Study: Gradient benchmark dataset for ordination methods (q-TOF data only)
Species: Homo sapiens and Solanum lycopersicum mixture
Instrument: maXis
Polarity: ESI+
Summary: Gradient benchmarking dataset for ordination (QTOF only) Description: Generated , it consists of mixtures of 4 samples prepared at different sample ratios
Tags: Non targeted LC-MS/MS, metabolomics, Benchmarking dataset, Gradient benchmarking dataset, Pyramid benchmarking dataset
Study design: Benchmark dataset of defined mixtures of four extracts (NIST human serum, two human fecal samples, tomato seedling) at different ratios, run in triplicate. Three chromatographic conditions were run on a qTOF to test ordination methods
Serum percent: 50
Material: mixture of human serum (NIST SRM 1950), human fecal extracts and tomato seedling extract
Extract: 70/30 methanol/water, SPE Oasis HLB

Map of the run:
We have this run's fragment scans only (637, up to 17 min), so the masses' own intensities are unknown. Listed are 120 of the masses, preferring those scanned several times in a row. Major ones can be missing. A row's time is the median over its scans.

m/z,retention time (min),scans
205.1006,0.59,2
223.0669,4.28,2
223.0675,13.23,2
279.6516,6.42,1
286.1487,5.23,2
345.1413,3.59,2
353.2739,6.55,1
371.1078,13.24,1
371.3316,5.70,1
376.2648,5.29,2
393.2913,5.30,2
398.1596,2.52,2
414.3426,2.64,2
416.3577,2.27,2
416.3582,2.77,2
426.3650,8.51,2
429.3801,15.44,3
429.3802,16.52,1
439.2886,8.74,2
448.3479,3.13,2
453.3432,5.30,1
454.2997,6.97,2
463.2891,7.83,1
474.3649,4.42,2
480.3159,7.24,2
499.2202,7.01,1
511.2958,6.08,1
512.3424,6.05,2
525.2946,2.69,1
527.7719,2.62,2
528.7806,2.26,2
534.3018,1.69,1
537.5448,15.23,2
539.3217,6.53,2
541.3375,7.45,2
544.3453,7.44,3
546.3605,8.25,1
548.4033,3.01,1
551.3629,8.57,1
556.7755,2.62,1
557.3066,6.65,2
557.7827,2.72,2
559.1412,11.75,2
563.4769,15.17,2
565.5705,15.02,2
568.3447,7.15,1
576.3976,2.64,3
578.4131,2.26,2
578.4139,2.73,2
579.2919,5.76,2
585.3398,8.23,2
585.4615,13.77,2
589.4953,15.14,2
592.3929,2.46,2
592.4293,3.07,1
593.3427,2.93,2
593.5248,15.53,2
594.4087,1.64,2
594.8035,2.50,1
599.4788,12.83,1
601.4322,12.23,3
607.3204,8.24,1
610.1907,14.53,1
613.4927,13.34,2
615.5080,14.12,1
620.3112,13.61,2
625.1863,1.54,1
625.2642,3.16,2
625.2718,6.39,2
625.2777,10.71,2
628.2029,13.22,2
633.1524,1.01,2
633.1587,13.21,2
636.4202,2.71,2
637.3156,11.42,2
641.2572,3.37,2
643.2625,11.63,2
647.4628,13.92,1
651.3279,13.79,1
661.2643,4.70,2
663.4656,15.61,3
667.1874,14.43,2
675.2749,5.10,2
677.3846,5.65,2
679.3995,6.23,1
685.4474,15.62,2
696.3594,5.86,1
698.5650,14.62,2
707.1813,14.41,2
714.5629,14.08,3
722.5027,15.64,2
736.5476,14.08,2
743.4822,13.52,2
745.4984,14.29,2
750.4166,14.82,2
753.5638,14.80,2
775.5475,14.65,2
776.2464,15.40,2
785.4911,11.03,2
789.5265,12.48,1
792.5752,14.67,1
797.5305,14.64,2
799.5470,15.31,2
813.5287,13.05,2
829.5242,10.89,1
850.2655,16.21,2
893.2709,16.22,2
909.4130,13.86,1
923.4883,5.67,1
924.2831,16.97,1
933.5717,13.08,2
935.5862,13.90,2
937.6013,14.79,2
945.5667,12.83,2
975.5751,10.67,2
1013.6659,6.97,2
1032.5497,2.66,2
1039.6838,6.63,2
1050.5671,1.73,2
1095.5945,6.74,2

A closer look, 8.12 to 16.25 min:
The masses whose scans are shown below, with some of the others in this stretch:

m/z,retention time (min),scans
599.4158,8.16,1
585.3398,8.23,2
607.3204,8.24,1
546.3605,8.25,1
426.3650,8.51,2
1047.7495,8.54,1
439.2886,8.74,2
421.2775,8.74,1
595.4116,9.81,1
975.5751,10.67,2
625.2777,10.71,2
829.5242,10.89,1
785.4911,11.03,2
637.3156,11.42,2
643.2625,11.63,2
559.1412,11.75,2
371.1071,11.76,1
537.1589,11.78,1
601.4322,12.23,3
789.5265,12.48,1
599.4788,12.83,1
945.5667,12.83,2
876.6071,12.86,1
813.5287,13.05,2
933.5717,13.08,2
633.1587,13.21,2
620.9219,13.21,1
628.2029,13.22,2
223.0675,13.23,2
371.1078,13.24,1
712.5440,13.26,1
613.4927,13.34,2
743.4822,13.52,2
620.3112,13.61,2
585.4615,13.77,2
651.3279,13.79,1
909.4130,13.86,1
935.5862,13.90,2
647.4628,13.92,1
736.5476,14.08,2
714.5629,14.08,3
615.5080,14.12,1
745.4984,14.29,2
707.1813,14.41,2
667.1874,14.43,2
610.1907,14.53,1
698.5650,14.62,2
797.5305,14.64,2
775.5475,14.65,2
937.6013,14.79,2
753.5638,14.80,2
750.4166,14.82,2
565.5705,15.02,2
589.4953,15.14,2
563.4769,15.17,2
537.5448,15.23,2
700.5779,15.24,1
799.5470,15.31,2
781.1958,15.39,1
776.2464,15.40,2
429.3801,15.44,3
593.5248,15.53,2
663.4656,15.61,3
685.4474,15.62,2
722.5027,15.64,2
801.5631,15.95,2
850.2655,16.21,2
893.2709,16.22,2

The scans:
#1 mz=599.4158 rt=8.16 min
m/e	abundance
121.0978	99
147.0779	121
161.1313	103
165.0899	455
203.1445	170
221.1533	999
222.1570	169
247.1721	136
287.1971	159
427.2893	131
Ion formula probably C40H55O4+. Class: Prenol lipids.
Peak formulas, by exact mass: m/z 287.1971 C19H27O2+ | m/z 221.1533 C14H21O2+ | m/z 203.1445 C14H19O+ | m/z 165.0899 C10H13O2+ | m/z 161.1313 C12H17+

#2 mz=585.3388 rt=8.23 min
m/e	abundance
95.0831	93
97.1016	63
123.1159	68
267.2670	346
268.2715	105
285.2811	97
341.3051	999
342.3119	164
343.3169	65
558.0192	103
Probably SQMG 18:0, C27H52O11S, as [M+H]+.
Peak formulas, by exact mass: m/z 341.3051 C21H41O3+ | m/z 285.2811 C18H37O2+ | m/z 267.2670 C18H35O+ | m/z 123.1159 C9H15+ | m/z 97.1016 C7H13+

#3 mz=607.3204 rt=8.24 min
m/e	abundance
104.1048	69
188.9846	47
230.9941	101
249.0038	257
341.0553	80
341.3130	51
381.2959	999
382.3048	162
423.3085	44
Elutes with scan 2, and the two masses fit one molecule, C27H52O11S, as [M+H]+ there and [M+Na]+ here. Probably SQMG 18:0, C27H52O11S, as [M+Na]+.
Peak formulas, by exact mass: m/z 341.0553 C11H17O10S+

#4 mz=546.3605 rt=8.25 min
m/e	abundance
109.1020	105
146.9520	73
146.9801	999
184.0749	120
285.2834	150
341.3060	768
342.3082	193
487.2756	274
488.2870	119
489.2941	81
Ion formula C26H54NNaO7P+; adduct and structure open. Class: Glycerophospholipids.
Peak formulas, by exact mass: m/z 489.2941 C23H47NaO7P+ (C3H7N lost) | m/z 487.2756 C23H45NaO7P+ (C3H9N lost) | m/z 341.3060 C21H41O3+ | m/z 109.1020 C8H13+

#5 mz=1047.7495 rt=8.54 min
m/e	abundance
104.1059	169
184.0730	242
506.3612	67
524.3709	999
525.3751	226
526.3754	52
Ion formula C52H109N2O14P2+; adduct and structure open. Some main peaks are unassigned, so the spectrum may be mixed.

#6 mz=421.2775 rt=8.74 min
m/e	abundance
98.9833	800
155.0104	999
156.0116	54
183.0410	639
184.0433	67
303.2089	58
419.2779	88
Ion formula probably C21H42O6P+.
Peak formulas, by exact mass: m/z 303.2089 C16H32O3P+ (C5H10O3 lost) | m/z 183.0410 C5H12O5P+ | m/z 155.0104 C3H8O5P+ | m/z 98.9833 H4O4P+

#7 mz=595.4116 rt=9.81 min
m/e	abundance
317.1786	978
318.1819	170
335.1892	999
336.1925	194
Ion formula probably C36H60KO4+. This ion alone may not settle the call. Some main peaks are unassigned, so the spectrum may be mixed.

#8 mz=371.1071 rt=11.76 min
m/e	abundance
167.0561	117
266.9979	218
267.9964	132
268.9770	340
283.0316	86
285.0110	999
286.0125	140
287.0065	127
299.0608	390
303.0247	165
Reads as siloxane background ion.

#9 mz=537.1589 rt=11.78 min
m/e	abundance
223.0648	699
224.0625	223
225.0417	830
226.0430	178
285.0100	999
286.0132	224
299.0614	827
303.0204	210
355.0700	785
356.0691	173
Reads as siloxane background ion.

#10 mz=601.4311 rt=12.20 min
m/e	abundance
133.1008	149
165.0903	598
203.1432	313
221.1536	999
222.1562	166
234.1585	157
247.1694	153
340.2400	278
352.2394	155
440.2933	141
Ion formula probably C40H57O4+.
Peak formulas, by exact mass: m/z 247.1694 C16H23O2+ | m/z 221.1536 C14H21O2+ | m/z 203.1432 C14H19O+ | m/z 165.0903 C10H13O2+ | m/z 133.1008 C10H13+

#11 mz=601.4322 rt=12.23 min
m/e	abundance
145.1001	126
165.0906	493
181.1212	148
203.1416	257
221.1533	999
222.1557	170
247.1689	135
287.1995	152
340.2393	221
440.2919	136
Ion formula probably C40H57O4+.
Peak formulas, by exact mass: m/z 287.1995 C19H27O2+ | m/z 247.1689 C16H23O2+ | m/z 221.1533 C14H21O2+ | m/z 203.1416 C14H19O+ | m/z 181.1212 C11H17O2+ | m/z 165.0906 C10H13O2+ | m/z 145.1001 C11H13+

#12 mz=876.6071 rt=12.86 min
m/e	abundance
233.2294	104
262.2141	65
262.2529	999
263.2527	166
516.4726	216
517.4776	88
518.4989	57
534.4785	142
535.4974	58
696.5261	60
Tentatively the lipid Hex2Cer 34:2;O3 (C46H85NO14, [M+H]+). A better scan would help confirm this.
Peak formulas, by exact mass: m/z 534.4785 C30H64NO6+ | m/z 518.4989 C34H64NO2+ | m/z 516.4726 C34H62NO2+ | m/z 262.2529 C18H32N+

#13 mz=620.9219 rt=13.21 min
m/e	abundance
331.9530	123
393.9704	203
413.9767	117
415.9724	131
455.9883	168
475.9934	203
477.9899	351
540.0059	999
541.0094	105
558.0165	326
Reads as inorganic or metal-containing ion.

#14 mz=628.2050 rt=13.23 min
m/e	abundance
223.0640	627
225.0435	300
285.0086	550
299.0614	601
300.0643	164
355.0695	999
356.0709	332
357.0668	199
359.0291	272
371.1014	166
Reads as siloxane background ion.

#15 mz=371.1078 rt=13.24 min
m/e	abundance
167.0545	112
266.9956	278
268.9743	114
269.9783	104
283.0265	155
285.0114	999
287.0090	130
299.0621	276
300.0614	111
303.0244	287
Reads as siloxane background ion.

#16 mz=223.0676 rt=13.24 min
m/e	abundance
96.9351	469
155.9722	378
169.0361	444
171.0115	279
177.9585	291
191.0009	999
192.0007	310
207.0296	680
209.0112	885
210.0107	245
Probably not a sample metabolite as such: iron adduct ion, FeC10H17NO+. A better scan would help confirm this.

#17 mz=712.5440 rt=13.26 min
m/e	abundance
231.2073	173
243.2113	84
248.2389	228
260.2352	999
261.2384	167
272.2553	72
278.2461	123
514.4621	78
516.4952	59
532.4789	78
Tentatively the lipid HexCer 34:3;O3 (C40H73NO9, [M+H]+). A better scan would help confirm this.
Peak formulas, by exact mass: m/z 516.4952 C31H66NO4+ (C9H8O5 lost) | m/z 514.4621 C34H60NO2+ (C6H14O7 lost) | m/z 278.2461 C18H32NO+ | m/z 272.2553 C16H34NO2+ | m/z 260.2352 C18H30N+ | m/z 248.2389 C17H30N+ | m/z 243.2113 C18H27+

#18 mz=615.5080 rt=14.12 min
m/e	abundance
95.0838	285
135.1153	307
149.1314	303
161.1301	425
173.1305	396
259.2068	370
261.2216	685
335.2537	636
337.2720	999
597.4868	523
Likely formula C39H66O5 ([M+H]+, ion C39H67O5+). Class: Glycerolipids.
Peak formulas, by exact mass: m/z 597.4868 C39H65O4+ (H2O lost) | m/z 337.2720 C21H37O3+ | m/z 261.2216 C18H29O+ | m/z 259.2068 C18H27O+ | m/z 173.1305 C13H17+ | m/z 149.1314 C11H17+ | m/z 135.1153 C10H15+ | m/z 95.0838 C7H11+

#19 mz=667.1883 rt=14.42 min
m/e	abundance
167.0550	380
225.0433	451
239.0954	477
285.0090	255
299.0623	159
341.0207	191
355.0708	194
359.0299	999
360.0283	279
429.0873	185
Reads as siloxane background ion.

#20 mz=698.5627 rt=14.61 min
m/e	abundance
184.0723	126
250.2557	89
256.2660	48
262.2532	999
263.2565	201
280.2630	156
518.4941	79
Tentatively the lipid HexCer 34:2;O2 (C40H75NO8, [M+H]+). A better scan would help confirm this.
Peak formulas, by exact mass: m/z 518.4941 C34H64NO2+ (C6H12O6 lost) | m/z 280.2630 C18H34NO+ | m/z 262.2532 C18H32N+ | m/z 256.2660 C16H34NO+ | m/z 250.2557 C17H32N+

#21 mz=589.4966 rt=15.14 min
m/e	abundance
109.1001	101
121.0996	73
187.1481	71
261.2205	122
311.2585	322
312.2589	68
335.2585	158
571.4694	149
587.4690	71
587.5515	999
Ion formula probably C41H65O2+. Some main peaks are unassigned, so the spectrum may be mixed.

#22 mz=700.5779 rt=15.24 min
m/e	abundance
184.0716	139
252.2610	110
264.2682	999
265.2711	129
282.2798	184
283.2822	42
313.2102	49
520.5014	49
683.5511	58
Likely formula C40H77NO8 ([M+H]+, ion C40H78NO8+). Class: Sphingolipids.
Peak formulas, by exact mass: m/z 683.5511 C40H75O8+ (NH3 lost) | m/z 282.2798 C18H36NO+ | m/z 264.2682 C18H34N+

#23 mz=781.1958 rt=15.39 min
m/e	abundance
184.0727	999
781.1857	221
Reads as siloxane background ion. A better scan would help confirm this.

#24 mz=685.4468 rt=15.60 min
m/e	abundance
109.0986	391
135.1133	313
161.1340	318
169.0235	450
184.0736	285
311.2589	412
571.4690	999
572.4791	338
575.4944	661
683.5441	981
Ion formula probably C37H66O9P+. A better scan would help confirm this.

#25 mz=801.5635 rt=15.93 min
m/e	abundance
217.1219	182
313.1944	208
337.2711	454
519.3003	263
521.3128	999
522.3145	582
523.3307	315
Ion formula probably C49H78NaO7+. This ion alone may not settle the call.

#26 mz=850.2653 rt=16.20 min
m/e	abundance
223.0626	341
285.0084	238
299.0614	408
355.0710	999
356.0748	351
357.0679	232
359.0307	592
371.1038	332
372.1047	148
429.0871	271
Reads as siloxane background ion.

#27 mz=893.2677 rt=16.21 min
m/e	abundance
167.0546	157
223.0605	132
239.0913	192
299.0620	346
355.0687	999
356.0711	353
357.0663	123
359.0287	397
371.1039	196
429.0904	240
Reads as siloxane background ion.

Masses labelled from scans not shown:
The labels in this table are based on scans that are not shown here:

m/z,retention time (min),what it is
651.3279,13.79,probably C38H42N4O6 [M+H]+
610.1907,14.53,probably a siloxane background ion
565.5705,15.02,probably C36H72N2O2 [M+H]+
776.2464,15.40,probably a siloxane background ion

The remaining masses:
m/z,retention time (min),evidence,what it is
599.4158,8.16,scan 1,tentatively C40H55O4+
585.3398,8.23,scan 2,"likely SQMG 18:0, C27H52O11S [M+H]+"
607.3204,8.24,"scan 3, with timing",probably [M+Na]+ of the molecule that gives 585.3398 (likely SQMG 18:0)
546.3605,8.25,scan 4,C26H54NNaO7P+
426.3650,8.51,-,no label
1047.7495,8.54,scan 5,probably C52H109N2O14P2+ (the spectrum may be mixed)
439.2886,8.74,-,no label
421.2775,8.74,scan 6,tentatively C21H42O6P+
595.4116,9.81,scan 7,tentatively C36H60KO4+ (the spectrum may be mixed)
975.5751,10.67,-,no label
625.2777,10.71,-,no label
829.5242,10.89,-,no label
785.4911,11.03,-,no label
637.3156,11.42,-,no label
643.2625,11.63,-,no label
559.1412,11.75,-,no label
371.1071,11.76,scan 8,probably a siloxane background ion
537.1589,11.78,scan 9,probably a siloxane background ion
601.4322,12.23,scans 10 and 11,tentatively C40H57O4+
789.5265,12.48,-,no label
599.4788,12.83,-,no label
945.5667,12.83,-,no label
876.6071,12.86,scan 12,"tentatively Hex2Cer 34:2;O3, C46H85NO14 [M+H]+"
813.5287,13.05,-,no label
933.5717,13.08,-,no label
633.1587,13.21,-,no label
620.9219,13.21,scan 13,probably an inorganic or metal-containing ion
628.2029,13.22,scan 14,probably a siloxane background ion
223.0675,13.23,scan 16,probably an iron adduct ion
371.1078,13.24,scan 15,probably a siloxane background ion
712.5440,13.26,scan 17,"tentatively HexCer 34:3;O3, C40H73NO9 [M+H]+"
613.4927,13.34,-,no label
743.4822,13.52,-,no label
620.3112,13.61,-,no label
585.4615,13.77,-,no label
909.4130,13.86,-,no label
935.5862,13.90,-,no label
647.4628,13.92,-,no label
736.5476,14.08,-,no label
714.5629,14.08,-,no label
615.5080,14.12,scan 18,probably C39H66O5 [M+H]+
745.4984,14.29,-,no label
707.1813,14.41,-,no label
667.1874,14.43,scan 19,probably a siloxane background ion
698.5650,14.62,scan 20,"tentatively HexCer 34:2;O2, C40H75NO8 [M+H]+"
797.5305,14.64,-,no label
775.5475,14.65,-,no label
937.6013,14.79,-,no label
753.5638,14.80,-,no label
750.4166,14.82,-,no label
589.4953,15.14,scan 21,tentatively C41H65O2+ (the spectrum may be mixed)
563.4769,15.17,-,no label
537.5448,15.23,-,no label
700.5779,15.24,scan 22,probably C40H77NO8 [M+H]+
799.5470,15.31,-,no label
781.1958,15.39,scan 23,probably a siloxane background ion
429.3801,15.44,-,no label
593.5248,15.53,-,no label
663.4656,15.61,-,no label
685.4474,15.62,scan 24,tentatively C37H66O9P+
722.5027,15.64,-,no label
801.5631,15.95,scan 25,tentatively C49H78NaO7+
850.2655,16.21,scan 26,probably a siloxane background ion
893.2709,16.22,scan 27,probably a siloxane background ion

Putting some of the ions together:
- At 8.23 min, 2 masses probably come from one molecule, likely SQMG 18:0 (C27H52O11S): 585.3398 [M+H]+ and 607.3204 [M+Na]+.